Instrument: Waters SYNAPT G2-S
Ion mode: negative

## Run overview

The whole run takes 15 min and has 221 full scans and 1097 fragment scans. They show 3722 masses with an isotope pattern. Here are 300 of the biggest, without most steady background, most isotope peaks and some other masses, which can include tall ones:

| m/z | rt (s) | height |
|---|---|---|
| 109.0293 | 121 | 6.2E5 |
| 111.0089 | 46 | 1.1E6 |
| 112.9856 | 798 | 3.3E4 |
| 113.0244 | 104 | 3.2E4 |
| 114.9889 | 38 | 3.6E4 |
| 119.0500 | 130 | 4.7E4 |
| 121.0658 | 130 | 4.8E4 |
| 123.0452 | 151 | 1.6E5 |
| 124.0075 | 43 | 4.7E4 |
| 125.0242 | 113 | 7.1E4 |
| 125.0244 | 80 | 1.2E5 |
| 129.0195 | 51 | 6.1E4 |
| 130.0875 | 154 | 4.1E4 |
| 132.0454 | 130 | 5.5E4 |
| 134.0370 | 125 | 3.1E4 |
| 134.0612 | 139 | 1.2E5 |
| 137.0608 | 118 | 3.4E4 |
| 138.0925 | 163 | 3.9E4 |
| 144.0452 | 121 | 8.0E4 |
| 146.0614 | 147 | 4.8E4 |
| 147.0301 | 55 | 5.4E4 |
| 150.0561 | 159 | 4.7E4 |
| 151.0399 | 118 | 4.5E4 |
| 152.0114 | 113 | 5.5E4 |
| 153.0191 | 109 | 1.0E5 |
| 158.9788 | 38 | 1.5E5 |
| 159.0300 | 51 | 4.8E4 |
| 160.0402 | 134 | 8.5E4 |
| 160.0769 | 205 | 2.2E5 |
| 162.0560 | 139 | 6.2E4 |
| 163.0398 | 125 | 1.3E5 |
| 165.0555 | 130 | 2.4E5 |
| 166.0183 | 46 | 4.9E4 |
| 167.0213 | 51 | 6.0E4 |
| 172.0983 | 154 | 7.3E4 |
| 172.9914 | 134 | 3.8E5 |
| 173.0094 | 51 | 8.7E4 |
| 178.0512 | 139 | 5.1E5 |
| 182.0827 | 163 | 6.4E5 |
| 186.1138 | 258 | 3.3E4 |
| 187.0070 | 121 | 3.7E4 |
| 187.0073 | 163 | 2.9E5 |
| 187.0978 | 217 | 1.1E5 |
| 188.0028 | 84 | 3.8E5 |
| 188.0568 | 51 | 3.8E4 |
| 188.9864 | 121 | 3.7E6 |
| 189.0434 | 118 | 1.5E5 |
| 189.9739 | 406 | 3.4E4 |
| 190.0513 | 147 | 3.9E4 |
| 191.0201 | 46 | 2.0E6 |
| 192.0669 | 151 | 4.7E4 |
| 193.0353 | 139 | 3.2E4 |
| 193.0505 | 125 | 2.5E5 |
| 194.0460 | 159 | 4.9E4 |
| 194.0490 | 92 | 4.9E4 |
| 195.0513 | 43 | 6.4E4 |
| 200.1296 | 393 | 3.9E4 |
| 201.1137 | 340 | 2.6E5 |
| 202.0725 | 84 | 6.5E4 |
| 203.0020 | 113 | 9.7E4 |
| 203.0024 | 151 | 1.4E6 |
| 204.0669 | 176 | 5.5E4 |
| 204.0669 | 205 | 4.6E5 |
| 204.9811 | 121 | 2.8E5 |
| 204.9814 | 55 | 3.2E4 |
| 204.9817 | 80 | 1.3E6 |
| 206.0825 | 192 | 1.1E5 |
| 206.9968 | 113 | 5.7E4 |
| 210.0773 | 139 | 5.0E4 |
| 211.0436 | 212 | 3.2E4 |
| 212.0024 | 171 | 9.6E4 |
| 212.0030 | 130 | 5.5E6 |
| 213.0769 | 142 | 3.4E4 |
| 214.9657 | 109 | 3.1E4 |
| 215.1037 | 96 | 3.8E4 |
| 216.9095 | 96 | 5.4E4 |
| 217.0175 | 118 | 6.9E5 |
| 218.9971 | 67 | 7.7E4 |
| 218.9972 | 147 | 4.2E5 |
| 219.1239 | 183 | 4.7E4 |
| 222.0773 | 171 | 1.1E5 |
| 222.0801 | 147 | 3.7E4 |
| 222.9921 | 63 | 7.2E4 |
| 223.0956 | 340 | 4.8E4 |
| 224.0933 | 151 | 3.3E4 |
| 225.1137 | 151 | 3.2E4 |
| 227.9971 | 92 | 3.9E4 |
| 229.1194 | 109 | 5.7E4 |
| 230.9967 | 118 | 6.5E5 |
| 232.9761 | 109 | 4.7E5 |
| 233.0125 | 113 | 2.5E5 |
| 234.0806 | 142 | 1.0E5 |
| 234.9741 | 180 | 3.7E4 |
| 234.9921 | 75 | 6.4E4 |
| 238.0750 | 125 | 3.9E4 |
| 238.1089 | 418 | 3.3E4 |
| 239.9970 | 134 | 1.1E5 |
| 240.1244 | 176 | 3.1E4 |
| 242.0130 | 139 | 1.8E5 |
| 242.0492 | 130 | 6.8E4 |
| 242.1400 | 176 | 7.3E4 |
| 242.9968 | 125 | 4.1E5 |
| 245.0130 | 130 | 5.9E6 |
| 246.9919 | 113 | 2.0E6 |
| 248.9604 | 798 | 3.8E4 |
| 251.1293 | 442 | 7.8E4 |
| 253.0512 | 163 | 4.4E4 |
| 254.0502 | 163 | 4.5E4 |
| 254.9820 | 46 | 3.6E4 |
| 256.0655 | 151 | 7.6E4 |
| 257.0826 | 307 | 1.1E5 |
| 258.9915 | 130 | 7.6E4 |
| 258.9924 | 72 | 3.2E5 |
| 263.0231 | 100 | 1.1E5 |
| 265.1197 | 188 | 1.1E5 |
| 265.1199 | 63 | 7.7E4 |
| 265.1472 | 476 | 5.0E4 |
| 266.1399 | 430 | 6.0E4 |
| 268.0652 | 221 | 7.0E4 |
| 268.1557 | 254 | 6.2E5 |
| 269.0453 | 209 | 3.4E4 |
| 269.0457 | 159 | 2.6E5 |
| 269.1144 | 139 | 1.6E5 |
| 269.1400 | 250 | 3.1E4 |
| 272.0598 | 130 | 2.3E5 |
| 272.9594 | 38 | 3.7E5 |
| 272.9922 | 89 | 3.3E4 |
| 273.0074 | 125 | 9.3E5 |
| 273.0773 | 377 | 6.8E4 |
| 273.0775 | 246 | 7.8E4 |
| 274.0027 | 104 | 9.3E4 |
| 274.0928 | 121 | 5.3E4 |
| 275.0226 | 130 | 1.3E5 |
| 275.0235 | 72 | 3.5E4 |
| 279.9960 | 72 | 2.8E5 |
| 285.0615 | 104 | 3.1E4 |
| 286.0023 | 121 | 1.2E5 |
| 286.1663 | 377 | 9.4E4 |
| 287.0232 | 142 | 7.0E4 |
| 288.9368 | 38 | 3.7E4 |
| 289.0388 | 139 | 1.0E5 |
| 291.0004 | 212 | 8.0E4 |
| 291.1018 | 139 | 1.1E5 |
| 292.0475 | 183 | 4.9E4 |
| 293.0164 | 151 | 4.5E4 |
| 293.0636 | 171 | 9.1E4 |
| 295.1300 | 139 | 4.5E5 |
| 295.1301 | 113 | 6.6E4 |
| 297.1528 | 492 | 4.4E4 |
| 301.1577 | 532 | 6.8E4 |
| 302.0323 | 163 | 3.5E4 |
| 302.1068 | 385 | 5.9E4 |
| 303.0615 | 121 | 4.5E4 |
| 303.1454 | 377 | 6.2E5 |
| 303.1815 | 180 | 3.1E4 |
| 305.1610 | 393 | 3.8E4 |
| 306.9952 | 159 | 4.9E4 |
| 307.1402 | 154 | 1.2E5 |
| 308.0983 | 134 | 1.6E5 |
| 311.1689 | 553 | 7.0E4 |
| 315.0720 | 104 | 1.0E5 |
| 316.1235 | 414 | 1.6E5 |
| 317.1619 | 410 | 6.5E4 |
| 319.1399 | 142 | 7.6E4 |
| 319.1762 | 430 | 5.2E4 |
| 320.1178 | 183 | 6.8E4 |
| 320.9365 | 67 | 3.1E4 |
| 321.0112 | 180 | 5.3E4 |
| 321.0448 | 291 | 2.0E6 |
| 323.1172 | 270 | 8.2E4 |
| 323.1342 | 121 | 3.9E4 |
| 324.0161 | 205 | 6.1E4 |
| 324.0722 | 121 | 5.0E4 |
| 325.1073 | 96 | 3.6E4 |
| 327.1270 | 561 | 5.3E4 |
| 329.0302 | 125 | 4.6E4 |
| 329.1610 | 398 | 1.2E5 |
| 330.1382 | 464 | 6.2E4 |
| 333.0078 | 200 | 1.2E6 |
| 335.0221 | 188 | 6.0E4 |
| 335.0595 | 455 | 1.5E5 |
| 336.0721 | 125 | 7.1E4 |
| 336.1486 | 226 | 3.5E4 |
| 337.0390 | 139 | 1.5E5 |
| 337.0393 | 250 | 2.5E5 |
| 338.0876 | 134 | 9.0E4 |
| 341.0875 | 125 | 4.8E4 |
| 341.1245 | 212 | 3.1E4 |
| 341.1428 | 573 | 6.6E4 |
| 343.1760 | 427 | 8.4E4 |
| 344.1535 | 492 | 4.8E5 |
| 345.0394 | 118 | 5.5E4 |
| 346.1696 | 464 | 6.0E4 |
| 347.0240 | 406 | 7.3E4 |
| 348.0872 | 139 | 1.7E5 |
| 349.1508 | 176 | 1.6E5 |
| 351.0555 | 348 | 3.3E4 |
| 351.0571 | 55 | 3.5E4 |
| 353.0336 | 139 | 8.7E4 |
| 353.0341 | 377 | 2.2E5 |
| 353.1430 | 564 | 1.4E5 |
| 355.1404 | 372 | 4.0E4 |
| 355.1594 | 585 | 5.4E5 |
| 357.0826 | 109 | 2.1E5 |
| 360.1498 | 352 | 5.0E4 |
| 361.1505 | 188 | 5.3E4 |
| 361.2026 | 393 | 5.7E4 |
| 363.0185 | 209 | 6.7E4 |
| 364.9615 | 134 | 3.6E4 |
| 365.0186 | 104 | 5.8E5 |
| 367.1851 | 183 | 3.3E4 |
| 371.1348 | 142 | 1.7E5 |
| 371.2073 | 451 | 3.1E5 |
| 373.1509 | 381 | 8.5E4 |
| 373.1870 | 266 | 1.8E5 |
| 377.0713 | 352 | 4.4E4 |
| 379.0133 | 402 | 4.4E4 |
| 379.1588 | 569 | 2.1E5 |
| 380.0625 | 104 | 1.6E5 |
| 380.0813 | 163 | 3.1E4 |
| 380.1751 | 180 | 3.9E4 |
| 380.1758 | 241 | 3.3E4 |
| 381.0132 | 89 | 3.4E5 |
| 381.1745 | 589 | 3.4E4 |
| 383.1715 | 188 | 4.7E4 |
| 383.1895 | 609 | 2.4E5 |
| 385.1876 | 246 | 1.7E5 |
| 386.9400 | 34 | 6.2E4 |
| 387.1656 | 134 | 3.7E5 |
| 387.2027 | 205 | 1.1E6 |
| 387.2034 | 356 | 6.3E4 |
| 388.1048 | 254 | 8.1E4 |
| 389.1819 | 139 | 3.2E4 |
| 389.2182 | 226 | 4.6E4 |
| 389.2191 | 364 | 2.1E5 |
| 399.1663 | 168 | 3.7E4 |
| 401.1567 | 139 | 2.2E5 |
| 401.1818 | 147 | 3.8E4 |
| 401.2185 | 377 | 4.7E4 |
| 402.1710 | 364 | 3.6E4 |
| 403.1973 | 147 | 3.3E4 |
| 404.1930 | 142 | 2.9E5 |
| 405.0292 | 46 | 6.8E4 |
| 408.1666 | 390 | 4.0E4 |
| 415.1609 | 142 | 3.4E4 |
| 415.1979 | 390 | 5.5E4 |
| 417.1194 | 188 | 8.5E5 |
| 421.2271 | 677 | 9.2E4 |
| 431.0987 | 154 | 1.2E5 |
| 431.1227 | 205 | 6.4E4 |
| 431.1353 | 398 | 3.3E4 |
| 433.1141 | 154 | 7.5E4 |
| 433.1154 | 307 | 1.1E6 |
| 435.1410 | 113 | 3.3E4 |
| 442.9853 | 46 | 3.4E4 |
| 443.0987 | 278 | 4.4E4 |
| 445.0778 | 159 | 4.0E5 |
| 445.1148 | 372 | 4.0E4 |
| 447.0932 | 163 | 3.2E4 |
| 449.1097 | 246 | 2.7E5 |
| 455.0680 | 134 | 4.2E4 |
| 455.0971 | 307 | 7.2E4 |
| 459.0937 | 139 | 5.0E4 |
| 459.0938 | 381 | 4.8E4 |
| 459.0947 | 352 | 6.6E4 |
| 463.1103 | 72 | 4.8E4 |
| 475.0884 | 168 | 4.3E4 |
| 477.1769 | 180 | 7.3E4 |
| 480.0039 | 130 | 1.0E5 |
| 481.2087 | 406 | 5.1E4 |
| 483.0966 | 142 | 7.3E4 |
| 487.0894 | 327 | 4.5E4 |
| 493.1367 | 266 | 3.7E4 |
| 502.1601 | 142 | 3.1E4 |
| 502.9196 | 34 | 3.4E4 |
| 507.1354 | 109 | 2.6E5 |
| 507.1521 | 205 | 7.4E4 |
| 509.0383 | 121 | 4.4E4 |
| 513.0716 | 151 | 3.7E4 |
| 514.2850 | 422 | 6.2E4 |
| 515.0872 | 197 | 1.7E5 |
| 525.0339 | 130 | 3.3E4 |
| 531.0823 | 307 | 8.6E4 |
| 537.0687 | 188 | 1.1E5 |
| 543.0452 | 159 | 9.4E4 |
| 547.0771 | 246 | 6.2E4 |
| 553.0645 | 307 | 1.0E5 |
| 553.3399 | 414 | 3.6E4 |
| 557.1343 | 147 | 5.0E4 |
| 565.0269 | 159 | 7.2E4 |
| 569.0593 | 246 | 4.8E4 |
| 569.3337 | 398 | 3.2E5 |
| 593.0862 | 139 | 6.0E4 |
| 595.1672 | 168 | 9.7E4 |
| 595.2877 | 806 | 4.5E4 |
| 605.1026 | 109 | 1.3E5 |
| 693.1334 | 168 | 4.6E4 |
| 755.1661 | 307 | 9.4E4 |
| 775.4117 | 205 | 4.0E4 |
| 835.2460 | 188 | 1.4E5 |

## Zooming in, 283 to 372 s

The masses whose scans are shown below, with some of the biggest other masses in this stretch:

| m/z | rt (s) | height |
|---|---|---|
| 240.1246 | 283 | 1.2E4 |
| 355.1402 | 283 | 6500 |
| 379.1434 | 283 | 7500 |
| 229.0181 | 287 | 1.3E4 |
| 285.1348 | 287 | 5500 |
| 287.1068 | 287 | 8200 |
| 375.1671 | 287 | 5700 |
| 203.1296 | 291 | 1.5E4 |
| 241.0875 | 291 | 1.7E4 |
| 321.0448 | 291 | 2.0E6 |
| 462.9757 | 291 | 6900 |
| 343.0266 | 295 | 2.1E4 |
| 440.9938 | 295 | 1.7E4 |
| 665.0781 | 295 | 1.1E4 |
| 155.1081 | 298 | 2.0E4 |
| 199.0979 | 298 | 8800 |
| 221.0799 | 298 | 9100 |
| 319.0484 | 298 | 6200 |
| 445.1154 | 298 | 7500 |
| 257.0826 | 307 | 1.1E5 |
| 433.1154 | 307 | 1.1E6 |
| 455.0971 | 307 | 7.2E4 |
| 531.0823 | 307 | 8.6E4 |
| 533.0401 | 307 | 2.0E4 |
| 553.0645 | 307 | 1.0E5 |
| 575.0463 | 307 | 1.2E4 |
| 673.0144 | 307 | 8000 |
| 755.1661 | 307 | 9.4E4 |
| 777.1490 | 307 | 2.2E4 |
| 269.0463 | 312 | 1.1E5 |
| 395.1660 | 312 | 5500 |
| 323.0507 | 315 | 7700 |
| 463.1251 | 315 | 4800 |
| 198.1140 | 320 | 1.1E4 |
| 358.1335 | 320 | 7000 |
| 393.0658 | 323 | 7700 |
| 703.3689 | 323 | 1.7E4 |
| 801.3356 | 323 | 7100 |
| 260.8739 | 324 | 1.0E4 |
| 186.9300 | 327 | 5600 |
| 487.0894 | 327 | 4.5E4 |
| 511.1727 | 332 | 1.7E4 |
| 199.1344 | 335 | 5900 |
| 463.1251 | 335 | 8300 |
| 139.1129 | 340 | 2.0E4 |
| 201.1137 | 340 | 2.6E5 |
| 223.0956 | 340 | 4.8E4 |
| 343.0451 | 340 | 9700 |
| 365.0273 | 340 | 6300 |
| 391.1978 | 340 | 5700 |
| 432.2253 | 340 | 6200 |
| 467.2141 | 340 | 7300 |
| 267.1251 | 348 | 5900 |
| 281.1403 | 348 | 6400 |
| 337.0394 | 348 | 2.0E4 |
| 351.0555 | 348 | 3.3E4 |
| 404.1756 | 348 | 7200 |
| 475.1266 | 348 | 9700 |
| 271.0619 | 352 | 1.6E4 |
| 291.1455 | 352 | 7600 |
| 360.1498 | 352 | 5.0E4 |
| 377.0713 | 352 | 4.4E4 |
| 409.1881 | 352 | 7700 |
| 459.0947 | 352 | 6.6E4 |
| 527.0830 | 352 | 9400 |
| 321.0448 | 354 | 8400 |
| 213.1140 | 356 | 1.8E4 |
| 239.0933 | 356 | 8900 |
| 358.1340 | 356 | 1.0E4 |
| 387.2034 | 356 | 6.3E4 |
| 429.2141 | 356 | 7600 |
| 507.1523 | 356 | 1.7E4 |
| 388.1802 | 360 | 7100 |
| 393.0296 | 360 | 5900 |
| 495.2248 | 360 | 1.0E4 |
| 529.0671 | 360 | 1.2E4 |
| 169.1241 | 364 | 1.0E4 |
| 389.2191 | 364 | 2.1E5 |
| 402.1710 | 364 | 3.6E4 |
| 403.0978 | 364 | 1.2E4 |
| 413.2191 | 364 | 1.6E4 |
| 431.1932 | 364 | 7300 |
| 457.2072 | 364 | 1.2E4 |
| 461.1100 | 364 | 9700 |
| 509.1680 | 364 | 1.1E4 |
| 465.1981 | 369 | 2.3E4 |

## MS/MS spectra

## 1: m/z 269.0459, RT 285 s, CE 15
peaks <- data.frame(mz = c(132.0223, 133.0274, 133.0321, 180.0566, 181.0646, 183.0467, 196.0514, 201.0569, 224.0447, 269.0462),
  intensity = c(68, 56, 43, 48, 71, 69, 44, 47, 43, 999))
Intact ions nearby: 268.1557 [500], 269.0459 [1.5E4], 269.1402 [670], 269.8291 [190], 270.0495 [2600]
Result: Ion formula C15H9O5-; adduct and structure open. Estimated probability 1.00.
Assigned peaks:
269.0462 precursor
183.0467 C12H7O2-
181.0646 C13H9O-

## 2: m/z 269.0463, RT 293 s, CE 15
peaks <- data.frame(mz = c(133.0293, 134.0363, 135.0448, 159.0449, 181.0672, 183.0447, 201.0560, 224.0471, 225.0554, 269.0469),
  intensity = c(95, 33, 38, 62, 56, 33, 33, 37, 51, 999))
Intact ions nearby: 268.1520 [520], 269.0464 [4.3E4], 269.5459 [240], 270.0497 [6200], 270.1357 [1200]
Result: Level 3: C15H10O5 | [M-H]- | Genistein or isomer | O=c1c(-c2ccc(O)cc2)coc2cc(O)cc(O)c12. (Isoflavonoids).
Assigned peaks:
269.0469 precursor
225.0554 C14H9O3-
183.0447 C12H7O2-
181.0672 C13H9O-
133.0293 C8H5O2-

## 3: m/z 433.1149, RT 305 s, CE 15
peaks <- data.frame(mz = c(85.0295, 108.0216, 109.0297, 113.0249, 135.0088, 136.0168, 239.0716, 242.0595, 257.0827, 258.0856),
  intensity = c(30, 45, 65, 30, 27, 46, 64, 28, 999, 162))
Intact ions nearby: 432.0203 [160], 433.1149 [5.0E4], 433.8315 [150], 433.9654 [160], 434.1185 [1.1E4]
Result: C21H21O10-; most likely C21H22O10 as [M-H]-. No structure assigned. Estimated probability 1.00.
Assigned peaks:
257.0827 C15H13O4-
239.0716 C15H11O3-
109.0297 C6H5O2-

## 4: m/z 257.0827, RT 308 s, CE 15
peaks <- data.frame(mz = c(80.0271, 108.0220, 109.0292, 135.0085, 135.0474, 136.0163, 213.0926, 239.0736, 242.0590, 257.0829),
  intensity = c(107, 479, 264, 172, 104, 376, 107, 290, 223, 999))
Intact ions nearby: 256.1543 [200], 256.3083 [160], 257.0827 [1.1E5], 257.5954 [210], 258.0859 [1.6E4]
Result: Appears at about the same time as scan 3, whose fragments include this mass, so it may be a piece broken off in the ion source. Without that clue: Ion formula C15H13O4-; adduct and structure open. Estimated probability 1.00. Class: Stilbenes. Possibly formed in the source.
Assigned peaks:
257.0829 precursor
239.0736 C15H11O3-
213.0926 C14H13O2-
109.0292 C6H5O2-

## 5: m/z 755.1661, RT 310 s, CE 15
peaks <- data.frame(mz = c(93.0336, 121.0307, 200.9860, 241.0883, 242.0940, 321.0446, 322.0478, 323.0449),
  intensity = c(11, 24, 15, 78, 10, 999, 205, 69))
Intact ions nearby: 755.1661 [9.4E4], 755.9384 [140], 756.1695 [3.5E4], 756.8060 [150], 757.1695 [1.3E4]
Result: Candidate ion formulas, none certain: C32H35O21- 0.55; C39H31O16- 0.12. If right, neutral C32H36O21, [M-H]-. Under C32H35O21-: peaks explained: 321.0446 C11H13O11-, 241.0883 C15H13O3-.

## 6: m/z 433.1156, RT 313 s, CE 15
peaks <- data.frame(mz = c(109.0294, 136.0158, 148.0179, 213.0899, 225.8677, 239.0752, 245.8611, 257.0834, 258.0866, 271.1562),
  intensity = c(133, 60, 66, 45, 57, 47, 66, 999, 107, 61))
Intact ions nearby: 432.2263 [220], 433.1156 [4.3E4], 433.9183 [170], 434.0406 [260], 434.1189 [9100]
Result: C21H21O10-; most likely C21H22O10 as [M-H]-. No structure assigned. Estimated probability 0.94.
Assigned peaks:
257.0834 C15H13O4-
109.0294 C6H5O2-

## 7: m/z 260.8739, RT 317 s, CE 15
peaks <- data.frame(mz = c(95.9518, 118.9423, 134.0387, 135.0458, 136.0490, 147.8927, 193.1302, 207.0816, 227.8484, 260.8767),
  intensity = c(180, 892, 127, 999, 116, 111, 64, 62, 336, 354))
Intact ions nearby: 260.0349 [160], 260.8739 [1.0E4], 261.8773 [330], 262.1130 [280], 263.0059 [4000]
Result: Reads as inorganic or metal-containing ion. Estimated probability 0.80.

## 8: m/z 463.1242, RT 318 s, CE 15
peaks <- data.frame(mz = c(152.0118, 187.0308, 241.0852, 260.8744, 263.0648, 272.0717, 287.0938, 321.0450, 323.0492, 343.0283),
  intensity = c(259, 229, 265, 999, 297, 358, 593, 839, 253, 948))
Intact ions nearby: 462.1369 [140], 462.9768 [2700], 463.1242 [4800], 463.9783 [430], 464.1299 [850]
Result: Mass differences fit C6H8O6 to 287.0938.

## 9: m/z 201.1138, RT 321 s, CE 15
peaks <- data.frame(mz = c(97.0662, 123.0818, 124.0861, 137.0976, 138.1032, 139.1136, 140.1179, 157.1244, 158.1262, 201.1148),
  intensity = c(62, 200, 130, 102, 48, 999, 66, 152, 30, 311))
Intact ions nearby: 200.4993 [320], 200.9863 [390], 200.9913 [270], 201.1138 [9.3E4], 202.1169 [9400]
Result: Ion formula C10H17O4-; adduct and structure open. Estimated probability 1.00. Class: Fatty Acyls.
Assigned peaks:
201.1148 precursor
157.1244 C9H17O2-
139.1136 C9H15O-
137.0976 C9H13O-
123.0818 C8H11O-
97.0662 C6H9O-

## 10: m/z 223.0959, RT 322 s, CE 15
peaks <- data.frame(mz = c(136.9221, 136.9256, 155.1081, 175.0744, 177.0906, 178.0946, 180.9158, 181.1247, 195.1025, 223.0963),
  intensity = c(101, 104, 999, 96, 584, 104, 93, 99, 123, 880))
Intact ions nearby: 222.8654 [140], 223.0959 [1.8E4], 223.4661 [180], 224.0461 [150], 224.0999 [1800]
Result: Ion formula probably C10H16NaO4-. This ion alone may not settle the call. Estimated probability 0.79.
Assigned peaks:
223.0963 precursor
177.0906 C9H14NaO2-
175.0744 C9H12NaO2-
155.1081 C9H15O2-

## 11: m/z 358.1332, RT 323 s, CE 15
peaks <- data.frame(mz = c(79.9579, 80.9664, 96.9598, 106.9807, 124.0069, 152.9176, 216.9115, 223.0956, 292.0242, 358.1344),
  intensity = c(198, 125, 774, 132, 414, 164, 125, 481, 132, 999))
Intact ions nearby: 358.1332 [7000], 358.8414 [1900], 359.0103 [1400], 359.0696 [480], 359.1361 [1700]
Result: Ion formula probably C16H24NO6S-.

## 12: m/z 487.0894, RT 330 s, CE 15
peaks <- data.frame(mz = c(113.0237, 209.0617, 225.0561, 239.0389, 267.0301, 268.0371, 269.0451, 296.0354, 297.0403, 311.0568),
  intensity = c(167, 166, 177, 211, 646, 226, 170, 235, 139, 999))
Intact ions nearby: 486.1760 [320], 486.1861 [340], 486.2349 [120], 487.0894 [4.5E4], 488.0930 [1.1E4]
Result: C23H19O12-; most likely C23H20O12 as [M-H]-. No structure assigned. Estimated probability 0.71.
Assigned peaks:
311.0568 C17H11O6-
297.0403 C16H9O6-
269.0451 C15H9O5-
239.0389 C7H11O9-
225.0561 C14H9O3-
209.0617 C14H9O2-
113.0237 C5H5O3-

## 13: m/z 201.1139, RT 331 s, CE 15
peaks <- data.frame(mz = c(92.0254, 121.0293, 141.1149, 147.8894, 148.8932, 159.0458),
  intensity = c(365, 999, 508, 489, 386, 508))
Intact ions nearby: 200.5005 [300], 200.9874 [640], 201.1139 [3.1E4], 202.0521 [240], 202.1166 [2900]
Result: Ion formula C10H17O4-; adduct and structure open. A better scan would help confirm this.

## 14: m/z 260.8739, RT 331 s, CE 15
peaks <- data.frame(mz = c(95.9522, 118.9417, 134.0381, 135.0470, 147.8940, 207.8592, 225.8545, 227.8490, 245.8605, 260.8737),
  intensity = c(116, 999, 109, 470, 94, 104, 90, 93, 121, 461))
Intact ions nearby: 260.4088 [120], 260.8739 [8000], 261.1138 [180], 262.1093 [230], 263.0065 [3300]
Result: Reads as inorganic or metal-containing ion. A better scan would help confirm this. Estimated probability 0.78.

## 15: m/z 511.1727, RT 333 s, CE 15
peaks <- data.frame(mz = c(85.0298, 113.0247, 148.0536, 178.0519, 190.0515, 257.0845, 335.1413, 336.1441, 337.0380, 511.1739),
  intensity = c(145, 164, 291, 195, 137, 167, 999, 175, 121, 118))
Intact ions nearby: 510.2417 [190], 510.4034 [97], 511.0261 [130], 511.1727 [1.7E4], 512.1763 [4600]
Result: Ion formula probably C26H27N2O9-. Estimated probability 0.50.
Assigned peaks:
511.1739 precursor
335.1413 C20H19N2O3-
190.0515 C10H8NO3-
178.0519 C9H8NO3-
113.0247 C5H5O3-
85.0298 C4H5O2-

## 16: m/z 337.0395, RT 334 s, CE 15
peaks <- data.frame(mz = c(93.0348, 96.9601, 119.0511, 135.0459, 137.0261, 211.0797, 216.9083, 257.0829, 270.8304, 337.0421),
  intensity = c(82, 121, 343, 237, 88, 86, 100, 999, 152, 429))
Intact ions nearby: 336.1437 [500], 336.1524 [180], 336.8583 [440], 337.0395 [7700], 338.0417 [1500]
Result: Ion formula probably C15H13O7S-. Estimated probability 0.54.
Assigned peaks:
337.0421 precursor
257.0829 C15H13O4-
135.0459 C8H7O2-
119.0511 C8H7O-
96.9601 HO4S-
93.0348 C6H5O-

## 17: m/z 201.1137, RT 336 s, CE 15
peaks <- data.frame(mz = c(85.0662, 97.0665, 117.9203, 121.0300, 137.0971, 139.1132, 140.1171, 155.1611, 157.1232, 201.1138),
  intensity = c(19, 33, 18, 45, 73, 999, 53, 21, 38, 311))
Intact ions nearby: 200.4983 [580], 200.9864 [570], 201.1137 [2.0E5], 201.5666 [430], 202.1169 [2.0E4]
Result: Ion formula C10H17O4-; adduct and structure open. Estimated probability 1.00. Class: Fatty Acyls.
Assigned peaks:
201.1138 precursor
139.1132 C9H15O-
137.0971 C9H13O-
121.0300 C7H5O2-

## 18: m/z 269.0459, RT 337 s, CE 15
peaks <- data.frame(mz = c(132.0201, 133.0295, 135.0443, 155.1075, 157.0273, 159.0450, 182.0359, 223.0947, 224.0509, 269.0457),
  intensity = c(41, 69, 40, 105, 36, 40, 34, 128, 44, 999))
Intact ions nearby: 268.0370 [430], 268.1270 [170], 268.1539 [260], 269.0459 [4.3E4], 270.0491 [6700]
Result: Ion formula C15H9O5-; adduct and structure open.

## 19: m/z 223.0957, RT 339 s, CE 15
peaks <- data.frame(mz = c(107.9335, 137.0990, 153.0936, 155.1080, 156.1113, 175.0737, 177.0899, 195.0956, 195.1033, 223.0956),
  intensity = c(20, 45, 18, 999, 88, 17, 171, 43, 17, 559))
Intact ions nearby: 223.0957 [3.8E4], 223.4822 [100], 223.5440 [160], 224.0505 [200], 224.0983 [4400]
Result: Ion formula C10H16NaO4-; adduct and structure open. This ion alone may not settle the call. Estimated probability 0.98.
Assigned peaks:
223.0956 precursor
177.0899 C9H14NaO2-
155.1080 C9H15O2-

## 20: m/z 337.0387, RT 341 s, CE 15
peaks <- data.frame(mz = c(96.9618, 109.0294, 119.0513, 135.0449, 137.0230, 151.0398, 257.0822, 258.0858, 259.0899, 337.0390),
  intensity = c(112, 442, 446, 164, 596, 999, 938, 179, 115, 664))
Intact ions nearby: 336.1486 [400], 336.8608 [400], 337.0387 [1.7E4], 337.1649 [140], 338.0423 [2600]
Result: C15H13O7S-; most likely C15H14O7S as [M-H]-. No structure assigned. Estimated probability 0.95.
Assigned peaks:
337.0390 precursor
257.0822 C15H13O4-
151.0398 C8H7O3-
137.0230 C7H5O3-
135.0449 C8H7O2-
119.0513 C8H7O-
109.0294 C6H5O2-

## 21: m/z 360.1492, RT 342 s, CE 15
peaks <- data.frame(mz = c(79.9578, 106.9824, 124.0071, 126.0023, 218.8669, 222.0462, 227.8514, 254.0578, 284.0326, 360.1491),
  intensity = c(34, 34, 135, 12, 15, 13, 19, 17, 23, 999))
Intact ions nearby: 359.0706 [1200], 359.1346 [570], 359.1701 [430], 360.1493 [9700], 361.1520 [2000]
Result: Candidate ion formulas, none certain: C16H26NO6S- 0.19.

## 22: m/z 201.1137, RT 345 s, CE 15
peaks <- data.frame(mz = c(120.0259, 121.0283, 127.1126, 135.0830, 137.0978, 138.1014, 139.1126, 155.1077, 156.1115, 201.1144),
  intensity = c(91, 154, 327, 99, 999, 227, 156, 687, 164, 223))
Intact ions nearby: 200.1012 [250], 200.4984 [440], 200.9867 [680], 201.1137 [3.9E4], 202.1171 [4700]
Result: Ion formula C10H17O4-; adduct and structure open. Estimated probability 1.00.
Assigned peaks:
201.1144 precursor
155.1077 C9H15O2-
139.1126 C9H15O-
137.0978 C9H13O-
135.0830 C9H11O-
127.1126 C8H15O-
121.0283 C7H5O2-

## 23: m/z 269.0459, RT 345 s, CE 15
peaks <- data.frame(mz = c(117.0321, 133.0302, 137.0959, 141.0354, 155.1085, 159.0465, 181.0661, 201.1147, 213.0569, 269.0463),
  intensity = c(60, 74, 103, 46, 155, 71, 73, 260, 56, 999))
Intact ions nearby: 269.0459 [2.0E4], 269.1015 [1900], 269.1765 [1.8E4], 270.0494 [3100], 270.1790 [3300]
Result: Ion formula probably C15H9O5-. The spectrum may be mixed.

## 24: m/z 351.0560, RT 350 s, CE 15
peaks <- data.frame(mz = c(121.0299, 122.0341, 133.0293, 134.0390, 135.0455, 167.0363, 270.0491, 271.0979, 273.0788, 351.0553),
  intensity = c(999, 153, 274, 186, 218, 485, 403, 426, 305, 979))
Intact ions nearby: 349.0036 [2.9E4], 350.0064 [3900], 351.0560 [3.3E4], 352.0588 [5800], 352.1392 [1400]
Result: C16H15O7S-; most likely C16H16O7S as [M-H]-. No structure assigned. Estimated probability 0.97.
Assigned peaks:
351.0553 precursor
273.0788 C15H13O5-
271.0979 C16H15O4-
167.0363 C8H7O4-
135.0455 C8H7O2-
133.0293 C8H5O2-
121.0299 C7H5O2-

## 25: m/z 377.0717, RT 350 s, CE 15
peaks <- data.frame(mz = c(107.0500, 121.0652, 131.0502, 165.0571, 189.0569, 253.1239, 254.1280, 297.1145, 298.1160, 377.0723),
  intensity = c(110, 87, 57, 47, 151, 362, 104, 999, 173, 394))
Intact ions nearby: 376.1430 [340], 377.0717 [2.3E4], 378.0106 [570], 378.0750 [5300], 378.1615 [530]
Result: C18H17O7S-; most likely C18H18O7S as [M-H]-. No structure assigned. Estimated probability 0.94.
Candidates for C18H18O7S [M-H]-, with the chance of each:
Enterolactone 3''-sulfate, O=C1OCC(Cc2cccc(OS(=O)(=O)O)c2)C1Cc1cccc(O)c1 (0.39)
Enterolactone 3'-sulfate, O=C1OCC(Cc2cccc(O)c2)C1Cc1cccc(OS(=O)(=O)O)c1 (0.33)
none of these (0.28)
Assigned peaks:
377.0723 precursor
297.1145 C18H17O4-
253.1239 C17H17O2-
189.0569 C11H9O3-
165.0571 C9H9O3-
131.0502 C9H7O-
121.0652 C8H9O-
107.0500 C7H7O-

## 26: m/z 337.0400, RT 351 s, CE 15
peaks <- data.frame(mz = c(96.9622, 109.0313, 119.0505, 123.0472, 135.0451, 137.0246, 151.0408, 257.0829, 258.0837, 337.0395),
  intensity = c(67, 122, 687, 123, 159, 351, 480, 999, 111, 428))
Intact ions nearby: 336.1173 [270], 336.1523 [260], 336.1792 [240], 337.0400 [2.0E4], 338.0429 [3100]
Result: Ion formula probably C15H13O7S-. Estimated probability 0.57.
Assigned peaks:
337.0395 precursor
257.0829 C15H13O4-
151.0408 C8H7O3-
137.0246 C7H5O3-
135.0451 C8H7O2-
119.0505 C8H7O-

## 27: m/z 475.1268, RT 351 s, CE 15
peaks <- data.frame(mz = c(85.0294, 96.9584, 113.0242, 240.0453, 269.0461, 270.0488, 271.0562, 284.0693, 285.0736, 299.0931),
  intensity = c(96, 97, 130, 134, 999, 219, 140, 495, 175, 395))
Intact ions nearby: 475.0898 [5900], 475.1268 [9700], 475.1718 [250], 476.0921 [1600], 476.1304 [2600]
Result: Ion formula probably C23H23O11-. Estimated probability 0.59.
Candidates for C23H24O11 [M-H]-, with the chance of each:
COc1ccc2c(c1OC)OC1c3ccc(OC4OC(C(=O)O)C(O)C(O)C4O)cc3OCC21 (0.13)
none of these (0.87)
Assigned peaks:
299.0931 C17H15O5-
269.0461 C15H9O5-
113.0242 C5H5O3-
85.0294 C4H5O2-

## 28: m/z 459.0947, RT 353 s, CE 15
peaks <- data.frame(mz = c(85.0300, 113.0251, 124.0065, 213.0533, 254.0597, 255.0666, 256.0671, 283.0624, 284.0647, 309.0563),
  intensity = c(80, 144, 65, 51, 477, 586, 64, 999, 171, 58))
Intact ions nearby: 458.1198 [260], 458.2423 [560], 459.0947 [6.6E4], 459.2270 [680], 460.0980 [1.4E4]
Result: C22H19O11-; most likely C22H20O11 as [M-H]-. No structure assigned. Estimated probability 0.83.
Assigned peaks:
283.0624 C16H11O5-
255.0666 C15H11O4-
113.0251 C5H5O3-
85.0300 C4H5O2-

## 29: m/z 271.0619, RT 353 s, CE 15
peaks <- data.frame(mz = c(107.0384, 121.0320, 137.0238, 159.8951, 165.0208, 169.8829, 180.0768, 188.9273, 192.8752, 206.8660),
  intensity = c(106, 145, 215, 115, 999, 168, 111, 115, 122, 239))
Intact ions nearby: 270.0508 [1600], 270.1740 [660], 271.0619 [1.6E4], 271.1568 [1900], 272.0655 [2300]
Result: Ion formula probably C15H11O5-.

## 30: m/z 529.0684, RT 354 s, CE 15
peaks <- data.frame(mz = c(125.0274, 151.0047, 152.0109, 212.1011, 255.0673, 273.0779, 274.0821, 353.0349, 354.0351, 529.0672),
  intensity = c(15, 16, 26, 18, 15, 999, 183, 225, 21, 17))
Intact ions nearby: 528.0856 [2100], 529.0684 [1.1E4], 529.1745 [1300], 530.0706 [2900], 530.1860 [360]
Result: C21H21O14S-; most likely C21H22O14S as [M-H]-. No structure assigned. Estimated probability 0.98.
Assigned peaks:
529.0672 precursor
353.0349 C15H13O8S-

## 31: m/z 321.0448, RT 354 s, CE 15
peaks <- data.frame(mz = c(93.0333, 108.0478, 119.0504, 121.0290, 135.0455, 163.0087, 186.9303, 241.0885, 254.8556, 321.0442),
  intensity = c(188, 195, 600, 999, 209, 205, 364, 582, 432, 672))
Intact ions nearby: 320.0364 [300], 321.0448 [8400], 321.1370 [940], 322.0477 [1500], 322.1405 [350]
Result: Ion formula probably C15H13O6S-. Estimated probability 0.86.
Assigned peaks:
321.0442 precursor
241.0885 C15H13O3-
135.0455 C8H7O2-
121.0290 C7H5O2-
119.0504 C8H7O-
93.0333 C6H5O-

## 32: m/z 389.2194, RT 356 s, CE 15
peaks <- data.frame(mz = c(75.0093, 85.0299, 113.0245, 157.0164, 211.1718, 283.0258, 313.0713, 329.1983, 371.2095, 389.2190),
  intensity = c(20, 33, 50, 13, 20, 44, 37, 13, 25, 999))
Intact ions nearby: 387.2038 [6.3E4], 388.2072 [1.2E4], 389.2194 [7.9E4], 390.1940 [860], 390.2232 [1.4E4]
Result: Ion formula C19H33O8-; adduct and structure open. A better scan would help confirm this.

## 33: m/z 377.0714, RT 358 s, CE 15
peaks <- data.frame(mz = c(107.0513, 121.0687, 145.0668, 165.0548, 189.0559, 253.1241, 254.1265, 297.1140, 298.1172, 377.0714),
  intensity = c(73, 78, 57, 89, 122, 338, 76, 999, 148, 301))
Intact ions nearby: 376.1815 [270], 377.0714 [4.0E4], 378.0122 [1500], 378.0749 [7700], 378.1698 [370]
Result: C18H17O7S-; most likely C18H18O7S as [M-H]-. No structure assigned. Estimated probability 0.93.
Candidates for C18H18O7S [M-H]-, with the chance of each:
Enterolactone 3''-sulfate, O=C1OCC(Cc2cccc(OS(=O)(=O)O)c2)C1Cc1cccc(O)c1 (0.39)
Enterolactone 3'-sulfate, O=C1OCC(Cc2cccc(O)c2)C1Cc1cccc(OS(=O)(=O)O)c1 (0.33)
none of these (0.28)
Assigned peaks:
377.0714 precursor
297.1140 C18H17O4-
253.1241 C17H17O2-
189.0559 C11H9O3-
165.0548 C9H9O3-
145.0668 C10H9O-
107.0513 C7H7O-

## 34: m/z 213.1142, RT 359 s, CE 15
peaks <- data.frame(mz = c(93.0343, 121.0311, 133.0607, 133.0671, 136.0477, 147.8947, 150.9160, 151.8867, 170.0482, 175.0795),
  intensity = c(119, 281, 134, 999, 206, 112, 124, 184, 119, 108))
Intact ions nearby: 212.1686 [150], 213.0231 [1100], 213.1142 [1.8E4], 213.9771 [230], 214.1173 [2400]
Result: Ion formula probably C11H17O4-. A better scan would help confirm this.

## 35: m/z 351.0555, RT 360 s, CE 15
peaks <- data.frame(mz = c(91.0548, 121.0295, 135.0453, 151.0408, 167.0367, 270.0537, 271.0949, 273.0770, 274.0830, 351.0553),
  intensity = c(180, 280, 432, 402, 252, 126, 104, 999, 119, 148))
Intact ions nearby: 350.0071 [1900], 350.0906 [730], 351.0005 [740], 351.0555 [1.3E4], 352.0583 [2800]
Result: C16H15O7S-; most likely C16H16O7S as [M-H]-. No structure assigned. A better scan would help confirm this. Estimated probability 0.92.
Assigned peaks:
351.0553 precursor
273.0770 C15H13O5-
167.0367 C8H7O4-
151.0408 C8H7O3-
135.0453 C8H7O2-
121.0295 C7H5O2-
91.0548 C7H7-

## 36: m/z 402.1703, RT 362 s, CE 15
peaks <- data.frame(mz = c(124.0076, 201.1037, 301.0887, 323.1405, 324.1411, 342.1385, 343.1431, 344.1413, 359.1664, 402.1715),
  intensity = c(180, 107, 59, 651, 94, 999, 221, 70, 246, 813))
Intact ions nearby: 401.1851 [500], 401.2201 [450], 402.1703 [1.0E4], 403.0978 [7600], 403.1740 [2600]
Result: Candidate ion formulas, none certain: C17H28N3O6S- 0.21. Mass differences fit HNCO to 359.1664.

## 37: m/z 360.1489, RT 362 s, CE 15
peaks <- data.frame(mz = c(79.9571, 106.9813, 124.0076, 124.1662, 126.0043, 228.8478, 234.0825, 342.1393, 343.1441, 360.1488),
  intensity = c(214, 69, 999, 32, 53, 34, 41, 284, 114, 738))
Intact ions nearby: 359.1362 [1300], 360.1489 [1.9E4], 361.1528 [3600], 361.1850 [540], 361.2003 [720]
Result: C16H26NO6S-; most likely C16H27NO6S as [M-H]-. No structure assigned. Estimated probability 0.95.
Candidates for C16H27NO6S [M-H]-, with the chance of each:
CCCCCC1(O)C(C)=C(C)C(=O)C1CC(=O)NCCS(=O)(=O)O (in silico) (0.10)
none of these (0.90)
Assigned peaks:
360.1488 precursor
342.1393 C16H24NO5S-
234.0825 C9H16NO4S-
126.0043 CH4NO6-
124.0076 C2H6NO3S-
106.9813 C2H3O3S-

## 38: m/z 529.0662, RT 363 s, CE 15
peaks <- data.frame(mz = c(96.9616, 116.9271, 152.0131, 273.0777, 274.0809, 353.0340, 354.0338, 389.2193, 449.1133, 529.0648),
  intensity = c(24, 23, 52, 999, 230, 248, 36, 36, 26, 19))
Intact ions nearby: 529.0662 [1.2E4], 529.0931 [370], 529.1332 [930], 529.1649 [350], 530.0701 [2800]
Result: C21H21O14S-; most likely C21H22O14S as [M-H]-. No structure assigned. Estimated probability 0.98.
Assigned peaks:
529.0648 precursor
353.0340 C15H13O8S-
273.0777 C15H13O5-

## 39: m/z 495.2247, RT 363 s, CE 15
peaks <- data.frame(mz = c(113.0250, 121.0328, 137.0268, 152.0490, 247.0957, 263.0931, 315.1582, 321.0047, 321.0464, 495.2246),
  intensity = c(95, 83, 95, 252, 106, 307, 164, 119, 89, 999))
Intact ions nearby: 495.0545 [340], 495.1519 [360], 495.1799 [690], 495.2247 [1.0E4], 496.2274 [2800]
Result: Mass differences fit C6H12O6 to 315.1582.

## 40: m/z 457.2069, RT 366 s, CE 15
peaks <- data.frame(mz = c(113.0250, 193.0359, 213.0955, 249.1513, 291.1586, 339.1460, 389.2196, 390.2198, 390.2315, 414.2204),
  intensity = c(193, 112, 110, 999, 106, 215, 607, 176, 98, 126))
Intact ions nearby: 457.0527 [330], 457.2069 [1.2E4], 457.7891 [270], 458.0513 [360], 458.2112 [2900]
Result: Ion formula C20H34NaO10-; adduct and structure open. This ion alone may not settle the call. Estimated probability 0.96.
Assigned peaks:
339.1460 C17H23O7-
249.1513 C15H21O3-
193.0359 C6H9O7-
113.0250 C5H5O3-

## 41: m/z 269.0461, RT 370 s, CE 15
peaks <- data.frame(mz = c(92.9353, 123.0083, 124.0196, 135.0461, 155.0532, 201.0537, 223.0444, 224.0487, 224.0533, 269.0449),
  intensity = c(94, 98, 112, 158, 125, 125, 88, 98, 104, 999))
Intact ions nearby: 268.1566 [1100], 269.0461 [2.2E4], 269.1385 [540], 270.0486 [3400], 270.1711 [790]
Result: Ion formula C15H9O5-; adduct and structure open.

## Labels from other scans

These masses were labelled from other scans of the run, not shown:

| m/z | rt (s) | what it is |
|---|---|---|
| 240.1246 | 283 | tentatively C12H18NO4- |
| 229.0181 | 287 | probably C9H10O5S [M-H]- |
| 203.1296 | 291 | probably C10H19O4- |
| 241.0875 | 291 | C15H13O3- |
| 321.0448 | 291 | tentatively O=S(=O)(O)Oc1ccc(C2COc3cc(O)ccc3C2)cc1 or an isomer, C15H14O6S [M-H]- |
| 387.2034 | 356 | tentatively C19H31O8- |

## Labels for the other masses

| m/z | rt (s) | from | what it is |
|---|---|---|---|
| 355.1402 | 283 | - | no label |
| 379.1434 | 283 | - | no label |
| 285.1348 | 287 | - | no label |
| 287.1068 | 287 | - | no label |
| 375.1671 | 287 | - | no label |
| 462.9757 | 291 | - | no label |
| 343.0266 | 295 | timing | probably [M+Na-2H]- of the molecule that gives 321.0448 (tentatively O=S(=O)(O)Oc1ccc(C2COc3cc(O)ccc3C2)cc1 or an isomer) |
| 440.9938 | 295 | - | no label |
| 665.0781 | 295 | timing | probably [2M+Na-2H]- of the molecule that gives 321.0448 (tentatively O=S(=O)(O)Oc1ccc(C2COc3cc(O)ccc3C2)cc1 or an isomer) |
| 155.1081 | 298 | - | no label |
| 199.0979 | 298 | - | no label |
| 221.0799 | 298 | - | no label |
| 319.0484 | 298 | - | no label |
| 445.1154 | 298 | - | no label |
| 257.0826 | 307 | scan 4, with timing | C15H13O4-, probably an in-source fragment of the molecule that gives 433.1154 (C21H22O10) |
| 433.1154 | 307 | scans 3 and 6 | probably C21H22O10 [M-H]- |
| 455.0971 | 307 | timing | probably [M+Na-2H]- of the molecule that gives 433.1154 (C21H22O10) |
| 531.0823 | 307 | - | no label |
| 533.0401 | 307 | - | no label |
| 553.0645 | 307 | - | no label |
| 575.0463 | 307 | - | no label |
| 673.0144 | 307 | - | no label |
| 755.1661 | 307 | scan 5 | no label |
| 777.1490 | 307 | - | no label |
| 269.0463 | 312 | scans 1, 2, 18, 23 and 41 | tentatively Genistein or an isomer, C15H10O5 [M-H]- |
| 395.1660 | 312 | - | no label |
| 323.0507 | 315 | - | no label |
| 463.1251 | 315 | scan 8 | no label |
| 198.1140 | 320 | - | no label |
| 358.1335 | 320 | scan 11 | tentatively C16H24NO6S- |
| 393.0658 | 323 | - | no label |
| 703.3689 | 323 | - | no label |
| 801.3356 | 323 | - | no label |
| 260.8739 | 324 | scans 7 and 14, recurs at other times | probably an inorganic or metal-containing ion (perhaps background, or a peak's tail) |
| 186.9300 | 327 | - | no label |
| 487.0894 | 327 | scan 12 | probably C23H20O12 [M-H]- |
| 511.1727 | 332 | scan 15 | tentatively C26H27N2O9- |
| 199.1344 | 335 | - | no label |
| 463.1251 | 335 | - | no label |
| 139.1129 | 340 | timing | probably an in-source fragment of the molecule that gives 201.1137 (C10H17O4-) |
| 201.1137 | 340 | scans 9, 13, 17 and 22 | C10H17O4- |
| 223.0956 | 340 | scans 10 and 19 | tentatively C10H16NaO4- |
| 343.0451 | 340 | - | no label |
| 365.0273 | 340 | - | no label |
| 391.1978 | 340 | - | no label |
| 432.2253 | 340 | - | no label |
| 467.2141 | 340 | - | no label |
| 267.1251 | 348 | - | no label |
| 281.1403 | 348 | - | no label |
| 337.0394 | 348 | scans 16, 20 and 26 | probably C15H14O7S [M-H]- |
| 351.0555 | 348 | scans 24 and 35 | probably C16H16O7S [M-H]- |
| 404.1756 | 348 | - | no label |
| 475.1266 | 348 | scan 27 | tentatively C23H23O11- |
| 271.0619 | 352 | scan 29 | tentatively C15H11O5- |
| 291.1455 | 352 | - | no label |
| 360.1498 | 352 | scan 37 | probably C16H27NO6S [M-H]- |
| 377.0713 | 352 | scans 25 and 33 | probably C18H18O7S [M-H]- |
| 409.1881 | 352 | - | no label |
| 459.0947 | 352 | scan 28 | probably C22H20O11 [M-H]- |
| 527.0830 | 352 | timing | probably [M-H+HCOONa]- of the molecule that gives 459.0947 (C22H20O11) |
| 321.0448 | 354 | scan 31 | tentatively C15H13O6S- |
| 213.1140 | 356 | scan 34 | tentatively C11H17O4- |
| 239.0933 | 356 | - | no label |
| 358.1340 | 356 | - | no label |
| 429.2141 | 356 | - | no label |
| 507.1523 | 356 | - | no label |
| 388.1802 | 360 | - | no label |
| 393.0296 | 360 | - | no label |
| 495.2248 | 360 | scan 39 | no label |
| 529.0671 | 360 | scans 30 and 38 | probably C21H22O14S [M-H]- |
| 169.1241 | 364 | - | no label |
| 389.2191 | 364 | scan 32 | probably C19H33O8- |
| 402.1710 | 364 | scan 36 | no label |
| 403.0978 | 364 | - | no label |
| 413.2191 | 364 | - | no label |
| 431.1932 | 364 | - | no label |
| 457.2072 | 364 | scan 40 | probably C20H34NaO10- |
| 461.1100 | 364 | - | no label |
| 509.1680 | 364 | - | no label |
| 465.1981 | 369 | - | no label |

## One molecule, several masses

- At 291 s, 3 masses probably come from one molecule, tentatively O=S(=O)(O)Oc1ccc(C2COc3cc(O)ccc3C2)cc1 or an isomer (C15H14O6S): 321.0448 [M-H]-, 343.0266 [M+Na-2H]- and 665.0781 [2M+Na-2H]-.
- At 307 s, 3 masses probably come from one molecule, C21H22O10: 433.1154 [M-H]-, 455.0971 [M+Na-2H]- and 257.0826 fragment.
- At 352 s, 2 masses probably come from one molecule, C22H20O11: 459.0947 [M-H]- and 527.0830 [M-H+HCOONa]-.